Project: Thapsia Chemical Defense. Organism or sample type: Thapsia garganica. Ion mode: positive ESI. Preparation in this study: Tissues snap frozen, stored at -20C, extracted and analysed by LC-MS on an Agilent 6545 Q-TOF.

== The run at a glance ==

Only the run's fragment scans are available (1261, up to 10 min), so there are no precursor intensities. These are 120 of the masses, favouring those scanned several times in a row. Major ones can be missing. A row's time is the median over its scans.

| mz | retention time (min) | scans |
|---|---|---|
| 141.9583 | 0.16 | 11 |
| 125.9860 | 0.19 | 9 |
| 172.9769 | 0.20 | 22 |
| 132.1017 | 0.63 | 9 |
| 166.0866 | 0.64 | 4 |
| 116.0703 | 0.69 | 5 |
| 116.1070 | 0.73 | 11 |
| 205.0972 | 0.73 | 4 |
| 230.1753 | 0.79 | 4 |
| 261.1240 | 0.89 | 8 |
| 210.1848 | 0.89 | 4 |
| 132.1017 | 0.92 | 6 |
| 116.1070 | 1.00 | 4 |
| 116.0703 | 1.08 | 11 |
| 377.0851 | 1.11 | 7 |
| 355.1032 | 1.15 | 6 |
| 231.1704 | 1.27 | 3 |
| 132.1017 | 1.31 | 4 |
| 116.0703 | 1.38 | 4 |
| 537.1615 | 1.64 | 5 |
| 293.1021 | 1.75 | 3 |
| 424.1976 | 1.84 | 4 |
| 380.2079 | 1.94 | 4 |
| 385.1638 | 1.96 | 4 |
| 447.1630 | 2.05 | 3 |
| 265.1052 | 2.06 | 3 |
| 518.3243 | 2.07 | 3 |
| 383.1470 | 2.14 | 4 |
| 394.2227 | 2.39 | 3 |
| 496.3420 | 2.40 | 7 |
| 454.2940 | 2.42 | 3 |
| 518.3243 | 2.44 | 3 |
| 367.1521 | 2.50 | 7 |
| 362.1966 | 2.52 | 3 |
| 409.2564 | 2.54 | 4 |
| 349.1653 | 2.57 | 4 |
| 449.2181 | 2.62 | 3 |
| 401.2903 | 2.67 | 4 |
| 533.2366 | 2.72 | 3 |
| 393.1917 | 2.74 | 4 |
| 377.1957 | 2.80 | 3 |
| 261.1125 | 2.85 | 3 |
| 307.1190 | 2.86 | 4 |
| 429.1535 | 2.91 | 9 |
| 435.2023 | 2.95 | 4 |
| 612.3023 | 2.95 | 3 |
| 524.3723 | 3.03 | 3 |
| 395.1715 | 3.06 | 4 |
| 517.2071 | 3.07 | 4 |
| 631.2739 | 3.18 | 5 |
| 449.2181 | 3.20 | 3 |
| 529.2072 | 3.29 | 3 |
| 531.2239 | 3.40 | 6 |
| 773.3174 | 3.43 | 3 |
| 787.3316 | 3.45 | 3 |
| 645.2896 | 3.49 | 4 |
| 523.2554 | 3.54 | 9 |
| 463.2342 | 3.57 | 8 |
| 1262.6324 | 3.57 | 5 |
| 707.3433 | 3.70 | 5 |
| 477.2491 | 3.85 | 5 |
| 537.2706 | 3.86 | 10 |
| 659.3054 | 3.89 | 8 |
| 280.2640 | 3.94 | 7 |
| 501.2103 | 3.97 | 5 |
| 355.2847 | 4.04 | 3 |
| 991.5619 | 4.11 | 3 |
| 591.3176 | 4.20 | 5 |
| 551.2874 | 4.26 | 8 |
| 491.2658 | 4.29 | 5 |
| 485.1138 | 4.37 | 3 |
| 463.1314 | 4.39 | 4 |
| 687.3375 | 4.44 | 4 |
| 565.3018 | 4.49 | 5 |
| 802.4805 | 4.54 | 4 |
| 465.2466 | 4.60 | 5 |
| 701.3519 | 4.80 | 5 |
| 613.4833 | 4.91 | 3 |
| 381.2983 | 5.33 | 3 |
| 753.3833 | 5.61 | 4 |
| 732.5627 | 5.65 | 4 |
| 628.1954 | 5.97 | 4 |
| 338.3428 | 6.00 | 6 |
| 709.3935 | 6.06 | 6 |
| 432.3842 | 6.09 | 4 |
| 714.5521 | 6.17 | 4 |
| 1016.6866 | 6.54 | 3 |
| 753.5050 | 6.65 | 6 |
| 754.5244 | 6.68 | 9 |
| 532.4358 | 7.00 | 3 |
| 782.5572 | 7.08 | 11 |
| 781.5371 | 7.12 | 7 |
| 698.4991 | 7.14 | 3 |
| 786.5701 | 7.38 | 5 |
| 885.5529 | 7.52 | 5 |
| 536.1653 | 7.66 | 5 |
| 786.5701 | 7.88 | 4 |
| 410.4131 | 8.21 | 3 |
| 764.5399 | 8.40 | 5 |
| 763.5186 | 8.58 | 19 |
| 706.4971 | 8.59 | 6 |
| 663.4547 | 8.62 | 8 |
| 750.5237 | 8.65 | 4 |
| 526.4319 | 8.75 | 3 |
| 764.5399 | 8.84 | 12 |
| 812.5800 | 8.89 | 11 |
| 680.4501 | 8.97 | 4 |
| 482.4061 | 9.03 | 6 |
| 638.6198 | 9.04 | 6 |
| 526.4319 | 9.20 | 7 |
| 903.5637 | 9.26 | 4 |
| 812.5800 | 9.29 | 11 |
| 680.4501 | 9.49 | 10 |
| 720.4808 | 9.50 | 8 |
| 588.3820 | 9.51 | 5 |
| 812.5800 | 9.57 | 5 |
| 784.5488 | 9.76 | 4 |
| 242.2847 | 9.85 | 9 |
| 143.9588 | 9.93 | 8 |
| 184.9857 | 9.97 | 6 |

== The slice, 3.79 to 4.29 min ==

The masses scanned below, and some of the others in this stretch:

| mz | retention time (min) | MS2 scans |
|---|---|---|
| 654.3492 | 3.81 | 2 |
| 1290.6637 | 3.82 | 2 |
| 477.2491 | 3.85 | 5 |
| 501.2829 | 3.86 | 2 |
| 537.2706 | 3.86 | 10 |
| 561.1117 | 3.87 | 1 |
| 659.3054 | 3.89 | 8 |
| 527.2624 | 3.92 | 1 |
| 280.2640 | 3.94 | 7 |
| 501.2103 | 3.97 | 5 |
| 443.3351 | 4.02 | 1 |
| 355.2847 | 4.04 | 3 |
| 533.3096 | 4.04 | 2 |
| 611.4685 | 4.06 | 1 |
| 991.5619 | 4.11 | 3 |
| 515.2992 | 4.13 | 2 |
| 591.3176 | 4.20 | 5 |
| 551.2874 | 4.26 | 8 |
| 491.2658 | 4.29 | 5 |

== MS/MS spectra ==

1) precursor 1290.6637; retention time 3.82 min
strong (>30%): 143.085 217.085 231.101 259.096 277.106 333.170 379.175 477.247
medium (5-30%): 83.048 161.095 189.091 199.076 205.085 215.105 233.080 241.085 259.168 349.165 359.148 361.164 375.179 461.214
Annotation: Likely formula C33H48O12 ([2M+NH4]+, ion C66H100NO24+). Estimated probability 0.87. Class: Carboxylic acids and derivatives. Another ion of the same compound would help confirm this.
Peaks: 477.247 C26H37O8+; 461.214 C25H33O8+; 379.175 C20H27O7+; 375.179 C21H27O6+; 361.164 C20H25O6+; 359.148 C20H23O6+; 349.165 C19H25O6+; 333.170 C19H25O5+; 277.106 C15H17O5+; 259.168 C17H23O2+; 259.096 C15H15O4+; 241.085 C15H13O3+; 233.080 C13H13O4+; 231.101 C14H15O3+; 217.085 C13H13O3+; 215.105 C14H15O2+; 205.085 C12H13O3+; 199.076 C13H11O2+; 189.091 C12H13O2+; 161.095 C11H13O+; 143.085 C11H11+; 83.048 C5H7O+

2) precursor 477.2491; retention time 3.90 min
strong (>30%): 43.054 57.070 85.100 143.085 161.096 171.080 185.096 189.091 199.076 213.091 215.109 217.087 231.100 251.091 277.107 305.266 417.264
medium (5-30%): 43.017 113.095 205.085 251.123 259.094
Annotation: Ion formula probably C26H37O8+. May be an in-source fragment. Estimated probability 0.82.
Peaks: 277.107 C15H17O5+; 251.091 C13H15O5+; 231.100 C14H15O3+; 217.087 C13H13O3+; 213.091 C14H13O2+; 205.085 C12H13O3+; 199.076 C13H11O2+; 189.091 C12H13O2+; 185.096 C13H13O+; 171.080 C12H11O+; 161.096 C11H13O+; 143.085 C11H11+; 113.095 C7H13O+; 85.100 C6H13+; 57.070 C4H9+; 43.054 C3H7+; 43.017 C2H3O+

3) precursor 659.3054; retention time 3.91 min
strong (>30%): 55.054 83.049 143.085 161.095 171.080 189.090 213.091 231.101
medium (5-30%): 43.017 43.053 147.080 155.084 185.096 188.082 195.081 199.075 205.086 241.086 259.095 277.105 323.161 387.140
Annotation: Appears at about the same time as scan 1, and together they fit one molecule, C33H48O12, as [2M+NH4]+ there and [M+Na]+ here. So this ion is probably C33H48NaO12+.
Ranked candidates for C33H48O12 [M+Na]+: 0.08 CC=C(C)C(=O)OC1C(C)=C2C(C1OC(=O)CCCCCC)C(C)(OC(C)=O)CC(OC(=O)CCC)C1(O)C2OC(=O)C1(C)O (in silico); 0.06 CC=C(C)C(=O)OC1C(C)=C2C(C1OC(=O)CCCCCCC)C(C)(OC(C)=O)CC(OC(=O)CC)C1(O)C2OC(=O)C1(C)O; 0.04 CC=C(C)C(=O)OC1C(C)=C2C(C1OC(=O)CCCCC)C(C)(OC(C)=O)CC(OC(=O)CCC)C1(O)C2OC2OCOC21C; 0.82 other
Peaks: 241.086 C15H13O3+; 231.101 C14H15O3+; 213.091 C14H13O2+; 205.086 C12H13O3+; 199.075 C13H11O2+; 195.081 C14H11O+; 189.090 C12H13O2+; 188.082 C12H12O2+•; 185.096 C13H13O+; 171.080 C12H11O+; 161.095 C11H13O+; 155.084 C12H11+; 147.080 C10H11O+; 143.085 C11H11+; 83.049 C5H7O+; 55.054 C4H7+; 43.053 C3H7+; 43.017 C2H3O+

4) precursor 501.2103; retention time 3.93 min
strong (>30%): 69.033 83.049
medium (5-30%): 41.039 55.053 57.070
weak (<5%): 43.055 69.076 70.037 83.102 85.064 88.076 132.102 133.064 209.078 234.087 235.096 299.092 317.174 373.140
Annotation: Likely formula C25H34O9 ([M+Na]+, ion C25H34NaO9+). A better scan would help confirm this. Estimated probability 0.78.
Peaks: 235.096 C13H15O4+; 83.049 C5H7O+; 69.033 C4H5O+; 57.070 C4H9+; 55.053 C4H7+; 41.039 C3H5+

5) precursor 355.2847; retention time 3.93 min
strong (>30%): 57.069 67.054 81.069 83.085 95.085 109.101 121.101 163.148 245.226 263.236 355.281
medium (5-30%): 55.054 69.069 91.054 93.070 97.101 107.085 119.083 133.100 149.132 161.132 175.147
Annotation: Likely formula C21H38O4 ([M+H]+, ion C21H39O4+). Estimated probability 0.94.
Peaks: 355.281 C21H39O4+ precursor; 263.236 C18H31O+ (C3H8O3 lost); 245.226 C18H29+; 175.147 C13H19+; 163.148 C12H19+; 161.132 C12H17+; 149.132 C11H17+; 133.100 C10H13+; 121.101 C9H13+; 109.101 C8H13+; 107.085 C8H11+; 97.101 C7H13+; 95.085 C7H11+; 93.070 C7H9+; 91.054 C7H7+; 83.085 C6H11+; 81.069 C6H9+; 69.069 C5H9+; 67.054 C5H7+; 57.069 C4H9+; 55.054 C4H7+

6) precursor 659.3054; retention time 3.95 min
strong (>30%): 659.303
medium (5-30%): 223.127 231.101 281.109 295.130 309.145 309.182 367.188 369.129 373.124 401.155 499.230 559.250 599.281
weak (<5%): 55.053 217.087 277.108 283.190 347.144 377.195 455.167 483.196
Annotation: Elutes with scan 1, and together they fit one molecule, C33H48O12, as [2M+NH4]+ there and [M+Na]+ here. So this ion is probably C33H48NaO12+.
Ranked candidates for C33H48O12 [M+Na]+: 0.08 CC=C(C)C(=O)OC1C(C)=C2C(C1OC(=O)CCCCCC)C(C)(OC(C)=O)CC(OC(=O)CCC)C1(O)C2OC(=O)C1(C)O (in silico); 0.06 CC=C(C)C(=O)OC1C(C)=C2C(C1OC(=O)CCCCCCC)C(C)(OC(C)=O)CC(OC(=O)CC)C1(O)C2OC(=O)C1(C)O; 0.04 CC=C(C)C(=O)OC1C(C)=C2C(C1OC(=O)CCCCC)C(C)(OC(C)=O)CC(OC(=O)CCC)C1(O)C2OC2OCOC21C; 0.82 other
Peaks: 659.303 C33H48NaO12+ precursor; 599.281 C31H44NaO10+ (C2H4O2 lost); 483.196 C25H32NaO8+; 455.167 C23H28NaO8+; 401.155 C20H26NaO7+; 373.124 C18H22NaO7+; 369.129 C19H22NaO6+; 309.145 C18H22NaO3+; 295.130 C17H20NaO3+; 283.190 C16H27O4+; 277.108 C15H17O5+; 231.101 C14H15O3+

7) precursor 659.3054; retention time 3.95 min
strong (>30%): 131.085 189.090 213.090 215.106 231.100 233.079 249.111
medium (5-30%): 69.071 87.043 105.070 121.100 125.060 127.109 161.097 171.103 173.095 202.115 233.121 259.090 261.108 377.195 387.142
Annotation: Comes out with scan 1, and together they fit one molecule, C33H48O12, as [2M+NH4]+ there and [M+Na]+ here. That would make the ion C33H48NaO12+.
Ranked candidates for C33H48O12 [M+Na]+: 0.08 CC=C(C)C(=O)OC1C(C)=C2C(C1OC(=O)CCCCCC)C(C)(OC(C)=O)CC(OC(=O)CCC)C1(O)C2OC(=O)C1(C)O (in silico); 0.06 CC=C(C)C(=O)OC1C(C)=C2C(C1OC(=O)CCCCCCC)C(C)(OC(C)=O)CC(OC(=O)CC)C1(O)C2OC(=O)C1(C)O; 0.04 CC=C(C)C(=O)OC1C(C)=C2C(C1OC(=O)CCCCC)C(C)(OC(C)=O)CC(OC(=O)CCC)C1(O)C2OC2OCOC21C; 0.82 other
Peaks: 261.108 C13H18NaO4+; 215.106 C14H15O2+; 213.090 C14H13O2+; 189.090 C12H13O2+; 173.095 C12H13O+; 171.103 C9H15O3+; 131.085 C10H11+; 125.060 C7H9O2+; 121.100 C9H13+; 105.070 C8H9+; 87.043 C4H7O2+; 69.071 C5H9+

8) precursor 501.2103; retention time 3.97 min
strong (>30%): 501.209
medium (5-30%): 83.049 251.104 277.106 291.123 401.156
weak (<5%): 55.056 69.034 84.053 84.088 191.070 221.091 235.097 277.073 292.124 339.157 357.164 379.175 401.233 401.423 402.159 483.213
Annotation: Likely formula C25H34O9 ([M+Na]+, ion C25H34NaO9+). Estimated probability 0.82.
Peaks: 501.209 C25H34NaO9+ precursor; 357.164 C19H26NaO5+; 339.157 C19H24NaO4+; 291.123 C16H19O5+; 277.106 C15H17O5+; 251.104 C15H16NaO2+; 235.097 C13H15O4+; 191.070 C11H11O3+; 83.049 C5H7O+; 69.034 C4H5O+

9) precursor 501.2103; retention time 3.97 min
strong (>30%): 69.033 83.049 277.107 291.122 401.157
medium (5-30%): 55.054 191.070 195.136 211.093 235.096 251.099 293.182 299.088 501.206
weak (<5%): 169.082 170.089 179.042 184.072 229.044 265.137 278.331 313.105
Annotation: Likely formula C25H34O9 ([M+Na]+, ion C25H34NaO9+). Estimated probability 0.83.
Peaks: 501.206 C25H34NaO9+ precursor; 299.088 C15H16NaO5+; 291.122 C16H19O5+; 277.107 C15H17O5+; 235.096 C13H15O4+; 211.093 C9H16NaO4+; 195.136 C10H20NaO2+; 191.070 C11H11O3+; 83.049 C5H7O+; 69.033 C4H5O+; 55.054 C4H7+

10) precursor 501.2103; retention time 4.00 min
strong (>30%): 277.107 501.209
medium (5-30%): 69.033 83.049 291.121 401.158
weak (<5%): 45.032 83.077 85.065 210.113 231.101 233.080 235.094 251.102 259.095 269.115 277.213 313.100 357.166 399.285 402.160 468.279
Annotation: Likely formula C25H34O9 ([M+Na]+, ion C25H34NaO9+). Estimated probability 0.83.
Peaks: 501.209 C25H34NaO9+ precursor; 357.166 C19H26NaO5+; 277.107 C15H17O5+; 269.115 C15H18NaO3+; 235.094 C11H16NaO4+; 233.080 C13H13O4+; 231.101 C14H15O3+; 85.065 C5H9O+; 83.049 C5H7O+; 69.033 C4H5O+

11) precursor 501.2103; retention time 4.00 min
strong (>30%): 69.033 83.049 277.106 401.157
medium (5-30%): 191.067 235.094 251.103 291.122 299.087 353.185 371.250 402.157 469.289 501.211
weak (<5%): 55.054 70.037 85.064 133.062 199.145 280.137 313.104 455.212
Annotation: Likely formula C25H34O9 ([M+Na]+, ion C25H34NaO9+). Estimated probability 0.83.
Peaks: 501.211 C25H34NaO9+ precursor; 313.104 C16H18NaO5+; 299.087 C15H16NaO5+; 291.122 C16H19O5+; 251.103 C15H16NaO2+; 191.067 C9H12NaO3+; 133.062 C7H10NaO+; 85.064 C5H9O+; 83.049 C5H7O+; 69.033 C4H5O+; 55.054 C4H7+

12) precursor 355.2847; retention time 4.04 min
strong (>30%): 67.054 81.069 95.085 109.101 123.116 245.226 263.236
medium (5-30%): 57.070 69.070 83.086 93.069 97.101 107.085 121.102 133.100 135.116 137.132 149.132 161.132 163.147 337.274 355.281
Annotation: Likely formula C21H38O4 ([M+H]+, ion C21H39O4+). Estimated probability 0.96.
Peaks: 355.281 C21H39O4+ precursor; 337.274 C21H37O3+ (H2O lost); 263.236 C18H31O+ (C3H8O3 lost); 245.226 C18H29+; 163.147 C12H19+; 161.132 C12H17+; 149.132 C11H17+; 137.132 C10H17+; 135.116 C10H15+; 133.100 C10H13+; 123.116 C9H15+; 121.102 C9H13+; 109.101 C8H13+; 107.085 C8H11+; 97.101 C7H13+; 95.085 C7H11+; 93.069 C7H9+; 83.086 C6H11+; 81.069 C6H9+; 69.070 C5H9+; 67.054 C5H7+; 57.070 C4H9+

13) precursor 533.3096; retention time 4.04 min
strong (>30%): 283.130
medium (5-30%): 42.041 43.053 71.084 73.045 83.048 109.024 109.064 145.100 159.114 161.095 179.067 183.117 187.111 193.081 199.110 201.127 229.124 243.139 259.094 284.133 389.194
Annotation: Ion formula probably C30H45O8+. A better scan would help confirm this. Estimated probability 0.74.
Peaks: 389.194 C22H29O6+; 283.130 C18H19O3+; 259.094 C15H15O4+; 243.139 C16H19O2+; 201.127 C14H17O+; 187.111 C13H15O+; 183.117 C14H15+; 161.095 C11H13O+; 145.100 C11H13+; 109.064 C7H9O+; 83.048 C5H7O+; 43.053 C3H7+

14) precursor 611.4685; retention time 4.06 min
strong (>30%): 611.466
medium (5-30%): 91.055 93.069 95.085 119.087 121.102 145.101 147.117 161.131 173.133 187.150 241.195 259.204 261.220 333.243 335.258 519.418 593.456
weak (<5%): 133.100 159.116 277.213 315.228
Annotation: Ion formula probably C39H63O5+.
Peaks: 611.466 C39H63O5+ precursor; 593.456 C39H61O4+ (H2O lost); 519.418 C36H55O2+ (C3H8O3 lost); 335.258 C21H35O3+; 333.243 C21H33O3+; 261.220 C18H29O+; 259.204 C18H27O+; 241.195 C18H25+; 173.133 C13H17+; 161.131 C12H17+; 159.116 C12H15+; 147.117 C11H15+; 145.101 C11H13+; 133.100 C10H13+; 121.102 C9H13+; 95.085 C7H11+; 93.069 C7H9+; 91.055 C7H7+

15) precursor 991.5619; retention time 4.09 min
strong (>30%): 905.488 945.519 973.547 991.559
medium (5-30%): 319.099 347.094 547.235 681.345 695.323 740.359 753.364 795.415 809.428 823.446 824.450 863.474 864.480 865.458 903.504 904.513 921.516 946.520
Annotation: Losses from the precursor: H2O to 973.547, C2H6O to 945.519. No formula scored well. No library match.

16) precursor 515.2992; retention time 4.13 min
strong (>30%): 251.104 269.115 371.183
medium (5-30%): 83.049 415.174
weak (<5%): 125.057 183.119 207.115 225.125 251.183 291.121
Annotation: Formula candidates: C28H44NaO7+, score 0.17. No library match.

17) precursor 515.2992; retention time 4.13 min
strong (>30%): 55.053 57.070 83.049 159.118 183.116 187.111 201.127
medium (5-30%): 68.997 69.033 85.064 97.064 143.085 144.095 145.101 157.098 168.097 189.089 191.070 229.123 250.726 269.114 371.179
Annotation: Ion formula probably C30H43O7+. Estimated probability 0.55.
Peaks: 229.123 C15H17O2+; 201.127 C14H17O+; 191.070 C11H11O3+; 187.111 C13H15O+; 183.116 C14H15+; 159.118 C12H15+; 145.101 C11H13+; 143.085 C11H11+; 97.064 C6H9O+; 85.064 C5H9O+; 83.049 C5H7O+; 69.033 C4H5O+; 68.997 C3HO2+; 57.070 C4H9+; 55.053 C4H7+

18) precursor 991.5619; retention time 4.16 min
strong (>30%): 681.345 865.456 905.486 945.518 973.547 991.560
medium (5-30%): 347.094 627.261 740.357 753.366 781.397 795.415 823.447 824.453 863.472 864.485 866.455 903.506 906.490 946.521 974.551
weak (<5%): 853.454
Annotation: Losses from the precursor: H2O to 973.547, C2H6O to 945.518. No formula scored well. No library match.

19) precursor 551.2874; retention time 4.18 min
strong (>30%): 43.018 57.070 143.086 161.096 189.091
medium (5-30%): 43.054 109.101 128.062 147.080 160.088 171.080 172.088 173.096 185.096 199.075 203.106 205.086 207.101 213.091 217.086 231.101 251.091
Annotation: Ion formula probably C29H43O10+. Estimated probability 0.81.
Peaks: 251.091 C13H15O5+; 231.101 C14H15O3+; 217.086 C13H13O3+; 213.091 C14H13O2+; 207.101 C12H15O3+; 205.086 C12H13O3+; 203.106 C13H15O2+; 199.075 C13H11O2+; 189.091 C12H13O2+; 185.096 C13H13O+; 173.096 C12H13O+; 172.088 C12H12O+•; 171.080 C12H11O+; 161.096 C11H13O+; 160.088 C11H12O+•; 147.080 C10H11O+; 143.086 C11H11+; 109.101 C8H13+; 57.070 C4H9+; 43.054 C3H7+; 43.018 C2H3O+

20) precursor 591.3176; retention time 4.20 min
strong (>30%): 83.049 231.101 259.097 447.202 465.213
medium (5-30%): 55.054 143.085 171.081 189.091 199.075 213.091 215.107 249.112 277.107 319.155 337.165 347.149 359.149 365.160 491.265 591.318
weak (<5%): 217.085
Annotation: Ion formula probably C32H47O10+. Estimated probability 0.89.
Peaks: 591.318 C32H47O10+ precursor; 491.265 C27H39O8+; 465.213 C24H33O9+; 447.202 C24H31O8+; 365.160 C19H25O7+; 359.149 C20H23O6+; 347.149 C19H23O6+; 337.165 C18H25O6+; 319.155 C18H23O5+; 277.107 C15H17O5+; 259.097 C15H15O4+; 249.112 C14H17O4+; 231.101 C14H15O3+; 217.085 C13H13O3+; 215.107 C14H15O2+; 213.091 C14H13O2+; 199.075 C13H11O2+; 189.091 C12H13O2+; 171.081 C12H11O+; 143.085 C11H11+; 83.049 C5H7O+; 55.054 C4H7+

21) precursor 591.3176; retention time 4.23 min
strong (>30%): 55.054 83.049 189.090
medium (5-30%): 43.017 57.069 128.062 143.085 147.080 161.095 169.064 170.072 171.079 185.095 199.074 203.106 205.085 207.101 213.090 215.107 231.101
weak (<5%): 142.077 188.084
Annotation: Ion formula C32H47O10+; adduct and structure open. Estimated probability 0.97.
Peaks: 231.101 C14H15O3+; 215.107 C14H15O2+; 213.090 C14H13O2+; 207.101 C12H15O3+; 205.085 C12H13O3+; 203.106 C13H15O2+; 199.074 C13H11O2+; 189.090 C12H13O2+; 185.095 C13H13O+; 171.079 C12H11O+; 169.064 C12H9O+; 161.095 C11H13O+; 147.080 C10H11O+; 143.085 C11H11+; 83.049 C5H7O+; 57.069 C4H9+; 55.054 C4H7+; 43.017 C2H3O+

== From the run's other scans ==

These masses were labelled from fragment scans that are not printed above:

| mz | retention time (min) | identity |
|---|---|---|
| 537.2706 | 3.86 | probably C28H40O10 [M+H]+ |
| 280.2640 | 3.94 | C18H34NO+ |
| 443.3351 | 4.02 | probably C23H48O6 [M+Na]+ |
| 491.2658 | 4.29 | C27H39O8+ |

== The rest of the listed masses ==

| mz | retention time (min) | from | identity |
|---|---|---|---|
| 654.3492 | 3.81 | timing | probably [M+NH4]+ of the molecule that gives 659.3054 (C33H48O12) |
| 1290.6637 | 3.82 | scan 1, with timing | probably [2M+NH4]+ of the molecule that gives 659.3054 (C33H48O12) |
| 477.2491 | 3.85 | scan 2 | tentatively C26H37O8+ |
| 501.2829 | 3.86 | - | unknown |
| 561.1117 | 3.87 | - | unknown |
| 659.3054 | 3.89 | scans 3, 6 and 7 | probably C33H48O12 [M+Na]+ |
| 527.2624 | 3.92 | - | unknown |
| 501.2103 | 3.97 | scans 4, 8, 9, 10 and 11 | probably C25H34O9 [M+Na]+ |
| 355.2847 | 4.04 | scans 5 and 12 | probably C21H38O4 [M+H]+ |
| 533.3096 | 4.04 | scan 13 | tentatively C30H45O8+ |
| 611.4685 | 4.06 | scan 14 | tentatively C39H63O5+ |
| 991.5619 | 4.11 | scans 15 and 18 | unknown |
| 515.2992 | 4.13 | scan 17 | tentatively C30H43O7+ |
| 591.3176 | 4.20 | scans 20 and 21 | tentatively C32H47O10+ |
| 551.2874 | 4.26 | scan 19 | tentatively C29H43O10+ |

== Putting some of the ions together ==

- At 3.89 min, 3 masses probably come from one molecule, C33H48O12: 659.3054 [M+Na]+, 654.3492 [M+NH4]+ and 1290.6637 [2M+NH4]+.